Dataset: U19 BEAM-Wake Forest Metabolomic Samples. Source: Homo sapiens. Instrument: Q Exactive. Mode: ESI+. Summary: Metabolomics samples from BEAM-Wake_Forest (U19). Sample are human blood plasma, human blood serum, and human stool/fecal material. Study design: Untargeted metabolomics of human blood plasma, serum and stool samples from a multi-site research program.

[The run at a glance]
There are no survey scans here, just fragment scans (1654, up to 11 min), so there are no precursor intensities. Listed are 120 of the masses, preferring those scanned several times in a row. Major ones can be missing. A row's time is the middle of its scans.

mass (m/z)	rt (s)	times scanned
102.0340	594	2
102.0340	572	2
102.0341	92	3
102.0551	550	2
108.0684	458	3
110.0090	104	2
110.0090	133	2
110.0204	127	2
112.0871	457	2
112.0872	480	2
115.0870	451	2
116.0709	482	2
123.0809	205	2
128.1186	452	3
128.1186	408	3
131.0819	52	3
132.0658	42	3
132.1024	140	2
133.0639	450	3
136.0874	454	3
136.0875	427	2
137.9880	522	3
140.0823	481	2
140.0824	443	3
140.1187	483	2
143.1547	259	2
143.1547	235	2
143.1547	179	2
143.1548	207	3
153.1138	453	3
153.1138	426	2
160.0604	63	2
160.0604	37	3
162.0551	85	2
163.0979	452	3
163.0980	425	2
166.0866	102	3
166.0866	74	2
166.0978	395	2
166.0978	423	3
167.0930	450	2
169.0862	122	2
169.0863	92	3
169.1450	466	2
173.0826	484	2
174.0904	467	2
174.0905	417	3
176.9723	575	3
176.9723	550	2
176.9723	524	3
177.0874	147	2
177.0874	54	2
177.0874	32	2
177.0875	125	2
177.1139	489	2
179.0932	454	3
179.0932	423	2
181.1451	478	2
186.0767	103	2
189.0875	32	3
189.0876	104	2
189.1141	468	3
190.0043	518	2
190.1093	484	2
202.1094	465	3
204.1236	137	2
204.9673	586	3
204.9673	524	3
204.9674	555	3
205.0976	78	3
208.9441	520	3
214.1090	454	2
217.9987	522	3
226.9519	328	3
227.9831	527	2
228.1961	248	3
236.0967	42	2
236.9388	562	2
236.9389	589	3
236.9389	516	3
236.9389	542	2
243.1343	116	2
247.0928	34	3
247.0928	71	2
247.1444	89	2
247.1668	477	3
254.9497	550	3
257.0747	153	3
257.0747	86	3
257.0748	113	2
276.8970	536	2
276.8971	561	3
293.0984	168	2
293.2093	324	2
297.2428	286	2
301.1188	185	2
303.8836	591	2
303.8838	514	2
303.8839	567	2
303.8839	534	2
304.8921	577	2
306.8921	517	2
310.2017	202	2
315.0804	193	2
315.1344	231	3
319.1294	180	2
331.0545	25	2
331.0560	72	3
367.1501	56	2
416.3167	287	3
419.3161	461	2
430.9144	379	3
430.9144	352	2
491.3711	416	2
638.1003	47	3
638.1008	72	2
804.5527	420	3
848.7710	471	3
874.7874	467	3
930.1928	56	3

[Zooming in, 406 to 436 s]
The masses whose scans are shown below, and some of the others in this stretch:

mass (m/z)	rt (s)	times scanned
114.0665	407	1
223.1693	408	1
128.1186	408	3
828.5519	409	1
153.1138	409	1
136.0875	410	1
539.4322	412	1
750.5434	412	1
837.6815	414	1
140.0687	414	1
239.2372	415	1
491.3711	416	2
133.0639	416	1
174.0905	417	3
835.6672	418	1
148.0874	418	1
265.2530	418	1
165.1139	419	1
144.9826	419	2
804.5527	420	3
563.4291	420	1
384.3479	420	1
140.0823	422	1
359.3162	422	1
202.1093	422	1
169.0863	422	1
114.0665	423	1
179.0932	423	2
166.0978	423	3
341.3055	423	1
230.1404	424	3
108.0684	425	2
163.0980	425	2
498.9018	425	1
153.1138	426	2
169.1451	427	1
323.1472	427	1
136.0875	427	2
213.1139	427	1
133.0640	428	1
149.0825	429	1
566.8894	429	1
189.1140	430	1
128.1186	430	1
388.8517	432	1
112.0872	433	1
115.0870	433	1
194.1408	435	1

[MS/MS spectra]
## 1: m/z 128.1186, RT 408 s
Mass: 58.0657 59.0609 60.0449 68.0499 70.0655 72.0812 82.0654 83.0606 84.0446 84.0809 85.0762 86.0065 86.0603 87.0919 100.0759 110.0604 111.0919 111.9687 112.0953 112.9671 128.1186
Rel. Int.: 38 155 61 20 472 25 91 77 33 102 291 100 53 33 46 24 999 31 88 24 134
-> Ion formula C6H14N3+; adduct and structure open. Confidence 1.00.
Structure candidates for C6H13N3 [M+H]+, most likely first: 2-(2-methyl-4,5-dihydroimidazol-1-yl)ethanamine, CC1=NCCN1CCN, p=10%; other, p=90%
Assigned peaks: 59.0609 C2H7N2+ (loss of C4H7N); 70.0655 C4H8N+ (loss of C2H6N2); 82.0654 C5H8N+ (loss of CH6N2); 83.0606 C4H7N2+ (loss of C2H7N); 84.0809 C5H10N+ (loss of CH4N2); 85.0762 C4H9N2+ (loss of C2H5N); 111.0919 C6H11N2+ (loss of NH3); 128.1186 C6H14N3+ precursor

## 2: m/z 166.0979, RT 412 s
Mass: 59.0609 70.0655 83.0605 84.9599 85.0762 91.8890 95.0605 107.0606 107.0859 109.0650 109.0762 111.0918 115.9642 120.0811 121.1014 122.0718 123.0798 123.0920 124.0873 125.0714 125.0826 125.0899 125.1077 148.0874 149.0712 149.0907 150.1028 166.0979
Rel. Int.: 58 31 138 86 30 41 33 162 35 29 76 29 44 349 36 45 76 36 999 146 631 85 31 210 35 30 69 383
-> Ion C8H12N3O+, likely [M+H]+ of C8H11N3O; structure open. Confidence 0.87.
Structure candidates for C8H11N3O [M+H]+, most likely first: N-(2,5-dimethylpyrimidin-4-yl)acetamide, CC(=O)Nc1nc(C)ncc1C (in silico), p=9%; CC(=O)Nc1cnc(C)nc1C (in silico), p=4%; CC(=O)Nc1nc(C)cnc1C (in silico), p=4%; other, p=83%
Assigned peaks: 59.0609 C2H7N2+; 83.0605 C4H7N2+ (loss of C4H5NO); 107.0606 C6H7N2+ (loss of C2H5NO); 109.0762 C6H9N2+ (loss of C2H3NO); 122.0718 C6H8N3+ (loss of C2H4O); 124.0873 C6H10N3+ (loss of C2H2O); 125.0714 C6H9N2O+ (loss of C2H3N); 148.0874 C8H10N3+ (loss of H2O); 166.0979 C8H12N3O+ precursor

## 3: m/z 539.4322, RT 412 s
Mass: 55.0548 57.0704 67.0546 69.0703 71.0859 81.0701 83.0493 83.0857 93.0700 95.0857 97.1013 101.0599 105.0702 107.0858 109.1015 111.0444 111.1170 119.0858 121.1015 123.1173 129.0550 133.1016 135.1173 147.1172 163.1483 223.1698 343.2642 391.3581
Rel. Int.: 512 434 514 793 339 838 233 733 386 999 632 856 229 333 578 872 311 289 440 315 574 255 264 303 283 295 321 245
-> Ion formula probably C32H59O6+. This ion alone may not settle the call. Confidence 0.68.
Assigned peaks: 55.0548 C4H7+; 57.0704 C4H9+; 67.0546 C5H7+; 69.0703 C5H9+; 71.0859 C5H11+; 81.0701 C6H9+; 83.0493 C5H7O+; 83.0857 C6H11+; 93.0700 C7H9+; 95.0857 C7H11+; 97.1013 C7H13+; 101.0599 C5H9O2+; 105.0702 C8H9+; 107.0858 C8H11+; 109.1015 C8H13+; 111.0444 C6H7O2+; 111.1170 C8H15+; 119.0858 C9H11+; 121.1015 C9H13+; 123.1173 C9H15+; 129.0550 C6H9O3+; 133.1016 C10H13+; 135.1173 C10H15+; 147.1172 C11H15+; 163.1483 C12H19+; 223.1698 C14H23O2+; 391.3581 C26H47O2+

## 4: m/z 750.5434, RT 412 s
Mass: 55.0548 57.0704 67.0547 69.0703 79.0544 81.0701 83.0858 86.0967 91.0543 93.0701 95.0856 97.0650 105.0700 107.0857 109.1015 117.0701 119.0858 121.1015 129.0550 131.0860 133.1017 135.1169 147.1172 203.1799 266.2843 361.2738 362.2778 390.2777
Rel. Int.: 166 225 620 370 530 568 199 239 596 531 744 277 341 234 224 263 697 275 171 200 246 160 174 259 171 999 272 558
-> Ion formula C43H77NO7P+; adduct and structure open. Confidence 0.96. Class: Glycerophospholipids.
Assigned peaks: 55.0548 C4H7+; 57.0704 C4H9+; 67.0547 C5H7+; 69.0703 C5H9+; 79.0544 C6H7+; 81.0701 C6H9+; 83.0858 C6H11+; 86.0967 C5H12N+; 91.0543 C7H7+; 93.0701 C7H9+; 95.0856 C7H11+; 97.0650 C6H9O+; 105.0700 C8H9+; 107.0857 C8H11+; 109.1015 C8H13+; 117.0701 C9H9+; 119.0858 C9H11+; 121.1015 C9H13+; 129.0550 C6H9O3+; 131.0860 C10H11+; 133.1017 C10H13+; 135.1169 C10H15+; 147.1172 C11H15+; 203.1799 C15H23+; 266.2843 C18H36N+; 361.2738 C23H37O3+; 390.2777 C20H41NO4P+

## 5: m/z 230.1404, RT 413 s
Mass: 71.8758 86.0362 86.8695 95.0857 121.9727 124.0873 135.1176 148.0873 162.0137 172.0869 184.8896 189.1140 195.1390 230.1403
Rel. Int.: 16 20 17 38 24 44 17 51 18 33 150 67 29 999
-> Ion formula C12H16N5+; adduct and structure open. A better scan would help confirm this.

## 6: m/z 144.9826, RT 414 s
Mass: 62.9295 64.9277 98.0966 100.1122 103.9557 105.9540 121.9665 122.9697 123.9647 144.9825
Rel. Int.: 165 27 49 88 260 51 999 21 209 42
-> Reads as inorganic or metal-containing ion. Confidence 0.80.

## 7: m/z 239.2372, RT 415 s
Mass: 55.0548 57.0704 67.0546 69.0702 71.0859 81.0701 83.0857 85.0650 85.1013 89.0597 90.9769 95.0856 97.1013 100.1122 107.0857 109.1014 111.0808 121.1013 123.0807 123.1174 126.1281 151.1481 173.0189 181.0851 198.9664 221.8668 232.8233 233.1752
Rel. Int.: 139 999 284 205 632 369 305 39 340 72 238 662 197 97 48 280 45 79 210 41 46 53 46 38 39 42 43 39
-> Ion formula C16H31O+; adduct and structure open. Confidence 1.00. Class: Fatty Acyls.
Assigned peaks: 55.0548 C4H7+; 57.0704 C4H9+; 67.0546 C5H7+; 69.0702 C5H9+; 71.0859 C5H11+; 81.0701 C6H9+; 83.0857 C6H11+; 85.1013 C6H13+; 95.0856 C7H11+; 97.1013 C7H13+; 107.0857 C8H11+; 109.1014 C8H13+; 111.0808 C7H11O+; 121.1013 C9H13+; 123.1174 C9H15+; 151.1481 C11H19+ (loss of C5H12O)

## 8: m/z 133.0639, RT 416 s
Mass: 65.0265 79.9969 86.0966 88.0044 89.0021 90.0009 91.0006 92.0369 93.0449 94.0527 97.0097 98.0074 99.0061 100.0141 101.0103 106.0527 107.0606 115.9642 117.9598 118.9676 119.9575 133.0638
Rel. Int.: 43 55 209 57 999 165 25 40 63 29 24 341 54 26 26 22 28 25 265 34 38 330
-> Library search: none. No confident formula. By mass alone: 93.0449 C5H5N2+, 86.0966 C5H12N+.

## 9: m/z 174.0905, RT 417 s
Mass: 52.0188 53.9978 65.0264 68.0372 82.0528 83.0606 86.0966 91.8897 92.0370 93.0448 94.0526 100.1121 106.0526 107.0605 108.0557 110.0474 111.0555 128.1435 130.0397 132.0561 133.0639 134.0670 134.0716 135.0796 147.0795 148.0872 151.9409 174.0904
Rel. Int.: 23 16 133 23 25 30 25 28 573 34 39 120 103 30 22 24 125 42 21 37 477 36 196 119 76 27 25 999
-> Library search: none. No confident formula. Losses from the precursor: HCN to 147.0795. By mass alone: 134.0716 C7H8N3+, 132.0561 C7H6N3+, 107.0605 C6H7N2+, 100.1121 C6H14N+.

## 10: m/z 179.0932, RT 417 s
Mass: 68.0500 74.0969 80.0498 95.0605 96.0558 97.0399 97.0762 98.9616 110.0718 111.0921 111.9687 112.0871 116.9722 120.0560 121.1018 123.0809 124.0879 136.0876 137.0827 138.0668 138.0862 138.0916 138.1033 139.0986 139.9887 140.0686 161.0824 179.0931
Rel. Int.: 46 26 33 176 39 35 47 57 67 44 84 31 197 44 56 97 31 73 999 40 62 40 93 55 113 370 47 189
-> Ion formula probably C8H11N4O+. Confidence 0.69.
Assigned peaks: 68.0500 C4H6N+; 95.0605 C5H7N2+ (loss of C3H4N2O); 97.0762 C5H9N2+ (loss of C3H2N2O); 110.0718 C5H8N3+ (loss of C3H3NO); 111.0921 C6H11N2+ (loss of C2N2O); 120.0560 C6H6N3+ (loss of C2H5NO); 136.0876 C7H10N3+ (loss of HNCO); 137.0827 C6H9N4+ (loss of C2H2O); 138.0668 C6H8N3O+ (loss of C2H3N); 140.0686 C5H8N4O+•; 161.0824 C8H9N4+ (loss of H2O); 179.0931 C8H11N4O+ precursor

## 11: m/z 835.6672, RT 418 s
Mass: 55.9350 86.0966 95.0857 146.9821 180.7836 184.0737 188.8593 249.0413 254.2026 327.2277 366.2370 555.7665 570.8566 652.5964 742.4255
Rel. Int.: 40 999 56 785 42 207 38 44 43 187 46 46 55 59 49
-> Ion C47H93N2NaO6P+, likely [M+Na]+ of C47H93N2O6P; structure open. Confidence 0.93. Class: Sphingolipids.
Assigned peaks: 86.0966 C5H12N+; 95.0857 C7H11+; 146.9821 C2H5NaO4P+

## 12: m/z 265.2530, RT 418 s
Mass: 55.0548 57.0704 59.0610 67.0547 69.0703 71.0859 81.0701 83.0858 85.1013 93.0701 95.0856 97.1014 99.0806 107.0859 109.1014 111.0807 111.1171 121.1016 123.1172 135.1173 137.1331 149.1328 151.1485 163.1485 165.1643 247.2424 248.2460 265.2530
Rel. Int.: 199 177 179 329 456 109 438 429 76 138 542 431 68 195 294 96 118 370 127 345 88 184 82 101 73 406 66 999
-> [M+H-H2O]+ of FA 18:1, C18H34O2; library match, given at the level the spectrum supports. (fatty acid).
Assigned peaks: 55.0548 C4H7+; 57.0704 C4H9+; 67.0547 C5H7+; 69.0703 C5H9+; 71.0859 C5H11+; 81.0701 C6H9+; 83.0858 C6H11+; 85.1013 C6H13+; 93.0701 C7H9+; 95.0856 C7H11+; 97.1014 C7H13+; 99.0806 C6H11O+; 107.0859 C8H11+; 109.1014 C8H13+; 111.0807 C7H11O+; 111.1171 C8H15+; 121.1016 C9H13+; 123.1172 C9H15+; 135.1173 C10H15+; 137.1331 C10H17+; 149.1328 C11H17+; 151.1485 C11H19+; 163.1485 C12H19+; 165.1643 C12H21+; 247.2424 C18H31+ (loss of H2O); 265.2530 C18H33O+ precursor

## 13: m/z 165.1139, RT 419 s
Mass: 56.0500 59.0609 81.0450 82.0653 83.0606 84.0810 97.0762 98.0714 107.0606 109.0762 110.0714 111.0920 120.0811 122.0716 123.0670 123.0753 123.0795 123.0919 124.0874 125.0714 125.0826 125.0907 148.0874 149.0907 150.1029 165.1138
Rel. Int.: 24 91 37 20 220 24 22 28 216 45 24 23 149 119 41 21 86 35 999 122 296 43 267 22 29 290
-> Ion formula C8H13N4+; adduct and structure open. Confidence 1.00.
Assigned peaks: 59.0609 C2H7N2+; 83.0606 C4H7N2+ (loss of C4H6N2); 107.0606 C6H7N2+ (loss of C2H6N2); 109.0762 C6H9N2+ (loss of C2H4N2); 122.0716 C6H8N3+ (loss of C2H5N); 123.0670 C5H7N4+ (loss of C3H6); 124.0874 C6H10N3+ (loss of C2H3N); 125.0826 C5H9N4+ (loss of C3H4); 148.0874 C8H10N3+ (loss of NH3); 165.1138 C8H13N4+ precursor

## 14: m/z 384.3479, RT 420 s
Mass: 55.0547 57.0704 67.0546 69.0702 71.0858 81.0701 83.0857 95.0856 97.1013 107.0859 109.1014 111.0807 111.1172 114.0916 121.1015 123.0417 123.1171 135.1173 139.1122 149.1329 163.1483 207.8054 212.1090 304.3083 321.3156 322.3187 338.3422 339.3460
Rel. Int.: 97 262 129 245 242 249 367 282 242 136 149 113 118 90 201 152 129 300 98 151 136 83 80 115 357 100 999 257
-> Ion C23H46NO3+, likely [M+H]+ of C23H45NO3; structure open. Confidence 0.92.
Structure candidates for C23H45NO3 [M+H]+, most likely first: 23-amino-23-oxotricosanoic acid, NC(=O)CCCCCCCCCCCCCCCCCCCCCC(=O)O, p=10%; other, p=90%
Assigned peaks: 55.0547 C4H7+; 57.0704 C4H9+; 67.0546 C5H7+; 69.0702 C5H9+; 71.0858 C5H11+; 81.0701 C6H9+; 83.0857 C6H11+; 95.0856 C7H11+; 97.1013 C7H13+; 107.0859 C8H11+; 109.1014 C8H13+; 111.0807 C7H11O+; 111.1172 C8H15+; 114.0916 C6H12NO+; 121.1015 C9H13+; 123.1171 C9H15+; 135.1173 C10H15+; 139.1122 C9H15O+; 149.1329 C11H17+; 163.1483 C12H19+; 321.3156 C22H41O+ (loss of CH5NO2); 338.3422 C22H44NO+ (loss of CH2O2)

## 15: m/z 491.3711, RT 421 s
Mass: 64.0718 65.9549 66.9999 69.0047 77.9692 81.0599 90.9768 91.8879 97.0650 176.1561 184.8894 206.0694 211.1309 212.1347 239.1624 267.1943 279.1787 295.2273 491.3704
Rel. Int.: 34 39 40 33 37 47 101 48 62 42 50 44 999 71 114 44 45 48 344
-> Ion formula probably C28H52NaO5+. This ion alone may not settle the call. Confidence 0.63.
Assigned peaks: 97.0650 C6H9O+; 211.1309 C10H20NaO3+; 239.1624 C12H24NaO3+; 267.1943 C14H28NaO3+; 295.2273 C18H31O3+; 491.3704 C28H52NaO5+ precursor

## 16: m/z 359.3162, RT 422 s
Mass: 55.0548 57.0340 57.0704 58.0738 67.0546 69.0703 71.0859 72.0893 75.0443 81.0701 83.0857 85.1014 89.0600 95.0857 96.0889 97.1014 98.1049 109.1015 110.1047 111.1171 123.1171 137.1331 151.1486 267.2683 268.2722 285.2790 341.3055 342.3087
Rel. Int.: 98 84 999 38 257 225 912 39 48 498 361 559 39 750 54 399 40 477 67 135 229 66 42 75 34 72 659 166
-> C21H42O4, seen as [M+H]+: MG 18:0. The spectrum gives chain length, not branching or attachment site. Class: monoacylglycerol.
Assigned peaks: 55.0548 C4H7+; 57.0340 C3H5O+; 57.0704 C4H9+; 67.0546 C5H7+; 69.0703 C5H9+; 71.0859 C5H11+; 75.0443 C3H7O2+; 81.0701 C6H9+; 83.0857 C6H11+; 85.1014 C6H13+; 95.0857 C7H11+; 97.1014 C7H13+; 109.1015 C8H13+; 111.1171 C8H15+; 123.1171 C9H15+; 137.1331 C10H17+; 151.1486 C11H19+; 267.2683 C18H35O+ (loss of C3H8O3); 285.2790 C18H37O2+ (loss of C3H6O2); 341.3055 C21H41O3+ (loss of H2O)

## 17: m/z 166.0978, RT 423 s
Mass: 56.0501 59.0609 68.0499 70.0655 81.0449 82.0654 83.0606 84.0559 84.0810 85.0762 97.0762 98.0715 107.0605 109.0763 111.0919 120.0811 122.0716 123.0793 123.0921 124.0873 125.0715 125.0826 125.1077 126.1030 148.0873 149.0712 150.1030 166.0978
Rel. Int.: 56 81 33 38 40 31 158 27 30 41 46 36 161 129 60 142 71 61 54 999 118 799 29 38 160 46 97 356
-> Ion C8H12N3O+, likely [M+H]+ of C8H11N3O; structure open. Confidence 0.87.
Structure candidates for C8H11N3O [M+H]+, most likely first: N-(2,5-dimethylpyrimidin-4-yl)acetamide, CC(=O)Nc1nc(C)ncc1C (in silico), p=9%; CC(=O)Nc1cnc(C)nc1C (in silico), p=4%; CC(=O)Nc1nc(C)cnc1C (in silico), p=4%; other, p=83%
Assigned peaks: 56.0501 C3H6N+; 59.0609 C2H7N2+; 81.0449 C4H5N2+ (loss of C4H7NO); 83.0606 C4H7N2+ (loss of C4H5NO); 85.0762 C4H9N2+ (loss of C4H3NO); 97.0762 C5H9N2+ (loss of C3H3NO); 107.0605 C6H7N2+ (loss of C2H5NO); 109.0763 C6H9N2+ (loss of C2H3NO); 111.0919 C6H11N2+ (loss of C2HNO); 122.0716 C6H8N3+ (loss of C2H4O); 123.0921 C7H11N2+ (loss of HNCO); 124.0873 C6H10N3+ (loss of C2H2O); 125.0715 C6H9N2O+ (loss of C2H3N); 148.0873 C8H10N3+ (loss of H2O); 149.0712 C8H9N2O+ (loss of NH3); 166.0978 C8H12N3O+ precursor

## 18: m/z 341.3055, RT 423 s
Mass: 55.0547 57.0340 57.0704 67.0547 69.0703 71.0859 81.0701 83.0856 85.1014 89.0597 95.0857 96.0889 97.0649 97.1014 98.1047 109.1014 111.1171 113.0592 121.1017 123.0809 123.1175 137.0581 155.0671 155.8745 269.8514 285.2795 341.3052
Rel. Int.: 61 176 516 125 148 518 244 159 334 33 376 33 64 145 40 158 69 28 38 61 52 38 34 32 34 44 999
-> Appears at about the same time as scan 16, and the two masses fit one molecule, C21H42O4, as [M+H]+ there and [M+H-H2O]+ here. So this ion is probably C21H41O3+.
Assigned peaks: 55.0547 C4H7+; 57.0340 C3H5O+; 57.0704 C4H9+; 67.0547 C5H7+; 69.0703 C5H9+; 71.0859 C5H11+; 81.0701 C6H9+; 83.0856 C6H11+; 85.1014 C6H13+; 95.0857 C7H11+; 97.0649 C6H9O+; 97.1014 C7H13+; 109.1014 C8H13+; 111.1171 C8H15+; 113.0592 C6H9O2+; 121.1017 C9H13+; 123.0809 C8H11O+; 123.1175 C9H15+; 285.2795 C18H37O2+ (loss of C3H4O); 341.3052 C21H41O3+ precursor

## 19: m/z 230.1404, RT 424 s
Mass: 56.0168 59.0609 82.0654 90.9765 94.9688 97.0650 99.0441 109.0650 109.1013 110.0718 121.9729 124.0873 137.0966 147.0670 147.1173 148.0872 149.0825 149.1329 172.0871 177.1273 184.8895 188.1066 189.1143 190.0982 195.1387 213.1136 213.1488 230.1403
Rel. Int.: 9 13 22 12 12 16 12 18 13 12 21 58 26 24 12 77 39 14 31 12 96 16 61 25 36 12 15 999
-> Ion formula probably C12H16N5+. A better scan would help confirm this. Confidence 0.79.
Assigned peaks: 59.0609 C2H7N2+; 82.0654 C5H8N+; 109.1013 C8H13+; 110.0718 C5H8N3+; 124.0873 C6H10N3+; 147.0670 C7H7N4+ (loss of C5H9N); 148.0872 C8H10N3+ (loss of C4H6N2); 149.0825 C7H9N4+ (loss of C5H7N); 172.0871 C10H10N3+ (loss of C2H6N2); 177.1273 C10H15N3+•; 188.1066 C10H12N4+•; 189.1143 C10H13N4+ (loss of C2H3N); 213.1136 C12H13N4+ (loss of NH3); 230.1403 C12H16N5+ precursor

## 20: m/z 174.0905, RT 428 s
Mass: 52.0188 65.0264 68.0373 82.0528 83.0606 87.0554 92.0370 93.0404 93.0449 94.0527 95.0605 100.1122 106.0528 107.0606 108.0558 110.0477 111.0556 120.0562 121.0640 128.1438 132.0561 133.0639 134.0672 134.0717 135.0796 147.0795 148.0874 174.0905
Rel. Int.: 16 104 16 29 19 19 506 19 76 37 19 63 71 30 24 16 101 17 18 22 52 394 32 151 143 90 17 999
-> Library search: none. No confident formula. Losses from the precursor: HCN to 147.0795. By mass alone: 134.0717 C7H8N3+, 132.0561 C7H6N3+, 107.0606 C6H7N2+, 100.1122 C6H14N+.

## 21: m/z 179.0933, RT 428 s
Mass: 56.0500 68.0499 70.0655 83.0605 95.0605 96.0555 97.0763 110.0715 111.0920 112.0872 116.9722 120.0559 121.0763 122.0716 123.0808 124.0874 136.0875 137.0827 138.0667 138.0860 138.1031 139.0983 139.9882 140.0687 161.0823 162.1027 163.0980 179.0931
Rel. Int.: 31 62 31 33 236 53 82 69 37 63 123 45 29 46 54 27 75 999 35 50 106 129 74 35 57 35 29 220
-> Ion C8H11N4O+, likely [M+H]+ of C8H10N4O; structure open. Confidence 0.84.
Assigned peaks: 68.0499 C4H6N+; 95.0605 C5H7N2+ (loss of C3H4N2O); 96.0555 C4H6N3+ (loss of C4H5NO); 97.0763 C5H9N2+ (loss of C3H2N2O); 110.0715 C5H8N3+ (loss of C3H3NO); 112.0872 C5H10N3+ (loss of C3HNO); 120.0559 C6H6N3+ (loss of C2H5NO); 122.0716 C6H8N3+ (loss of C2H3NO); 136.0875 C7H10N3+ (loss of HNCO); 137.0827 C6H9N4+ (loss of C2H2O); 161.0823 C8H9N4+ (loss of H2O); 179.0931 C8H11N4O+ precursor

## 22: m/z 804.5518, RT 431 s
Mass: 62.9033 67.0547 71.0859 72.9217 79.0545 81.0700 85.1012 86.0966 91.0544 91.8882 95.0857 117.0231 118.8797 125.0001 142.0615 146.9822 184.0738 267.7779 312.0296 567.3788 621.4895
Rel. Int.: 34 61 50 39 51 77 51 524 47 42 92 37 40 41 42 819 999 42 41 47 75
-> Ion formula probably C44H80NNaO8P+. Confidence 0.88. Class: Glycerophospholipids.
Assigned peaks: 67.0547 C5H7+; 71.0859 C5H11+; 79.0545 C6H7+; 81.0700 C6H9+; 85.1012 C6H13+; 86.0966 C5H12N+; 91.0544 C7H7+; 95.0857 C7H11+; 146.9822 C2H5NaO4P+; 567.3788 C30H57NaO6P+; 621.4895 C41H65O4+

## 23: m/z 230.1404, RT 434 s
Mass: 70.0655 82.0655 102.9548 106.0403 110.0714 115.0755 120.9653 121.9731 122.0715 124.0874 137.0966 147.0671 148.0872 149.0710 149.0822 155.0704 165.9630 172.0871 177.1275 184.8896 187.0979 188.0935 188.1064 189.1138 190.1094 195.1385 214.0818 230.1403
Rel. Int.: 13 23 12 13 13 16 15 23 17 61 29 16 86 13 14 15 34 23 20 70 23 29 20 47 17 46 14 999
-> Ion formula probably C12H16N5+. Confidence 0.64.
Assigned peaks: 70.0655 C4H8N+; 82.0655 C5H8N+; 106.0403 C5H4N3+; 110.0714 C5H8N3+; 122.0715 C6H8N3+; 124.0874 C6H10N3+; 147.0671 C7H7N4+ (loss of C5H9N); 148.0872 C8H10N3+ (loss of C4H6N2); 149.0822 C7H9N4+ (loss of C5H7N); 172.0871 C10H10N3+ (loss of C2H6N2); 187.0979 C10H11N4+ (loss of C2H5N); 188.0935 C9H10N5+ (loss of C3H6); 188.1064 C10H12N4+•; 189.1138 C10H13N4+ (loss of C2H3N); 190.1094 C9H12N5+ (loss of C3H4); 230.1403 C12H16N5+ precursor

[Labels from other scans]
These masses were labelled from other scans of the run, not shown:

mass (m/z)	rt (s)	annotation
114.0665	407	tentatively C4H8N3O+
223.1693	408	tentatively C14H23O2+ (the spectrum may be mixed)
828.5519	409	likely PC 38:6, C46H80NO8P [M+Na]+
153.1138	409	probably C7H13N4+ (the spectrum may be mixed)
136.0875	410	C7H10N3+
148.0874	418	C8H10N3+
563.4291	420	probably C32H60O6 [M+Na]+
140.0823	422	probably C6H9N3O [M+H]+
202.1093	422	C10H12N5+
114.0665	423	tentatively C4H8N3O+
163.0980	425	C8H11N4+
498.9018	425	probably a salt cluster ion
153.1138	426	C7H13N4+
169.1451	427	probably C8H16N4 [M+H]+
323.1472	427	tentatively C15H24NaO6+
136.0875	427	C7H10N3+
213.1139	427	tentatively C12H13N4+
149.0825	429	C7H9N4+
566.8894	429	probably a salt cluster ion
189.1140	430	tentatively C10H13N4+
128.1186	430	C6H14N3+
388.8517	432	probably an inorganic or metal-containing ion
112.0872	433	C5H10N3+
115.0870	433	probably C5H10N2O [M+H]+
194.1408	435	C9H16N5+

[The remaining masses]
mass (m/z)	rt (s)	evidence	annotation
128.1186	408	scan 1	C6H14N3+
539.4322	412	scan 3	tentatively C32H59O6+
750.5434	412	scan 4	C43H77NO7P+
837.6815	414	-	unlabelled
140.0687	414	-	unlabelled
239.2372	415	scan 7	C16H31O+
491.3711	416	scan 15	tentatively C28H52NaO5+
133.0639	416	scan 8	unlabelled
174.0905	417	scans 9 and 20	unlabelled
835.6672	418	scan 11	probably C47H93N2O6P [M+Na]+
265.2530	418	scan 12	putatively FA 18:1, C18H34O2 [M+H-H2O]+
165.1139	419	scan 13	C8H13N4+
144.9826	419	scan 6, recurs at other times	probably an inorganic or metal-containing ion (perhaps background, or a peak's tail)
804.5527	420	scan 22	tentatively C44H80NNaO8P+
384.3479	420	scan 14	probably C23H45NO3 [M+H]+
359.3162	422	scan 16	putatively MG 18:0, C21H42O4 [M+H]+
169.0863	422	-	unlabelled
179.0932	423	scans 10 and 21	probably C8H10N4O [M+H]+
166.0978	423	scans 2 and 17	probably C8H11N3O [M+H]+
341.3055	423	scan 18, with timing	probably [M+H-H2O]+ of the molecule that gives 359.3162 (putatively MG 18:0)
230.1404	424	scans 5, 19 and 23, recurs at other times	probably C12H16N5+ (perhaps background, or a peak's tail)
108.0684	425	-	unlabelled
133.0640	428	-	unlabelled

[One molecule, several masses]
- At 422 s, 2 masses probably come from one molecule, putatively MG 18:0 (C21H42O4): 359.3162 [M+H]+ and 341.3055 [M+H-H2O]+.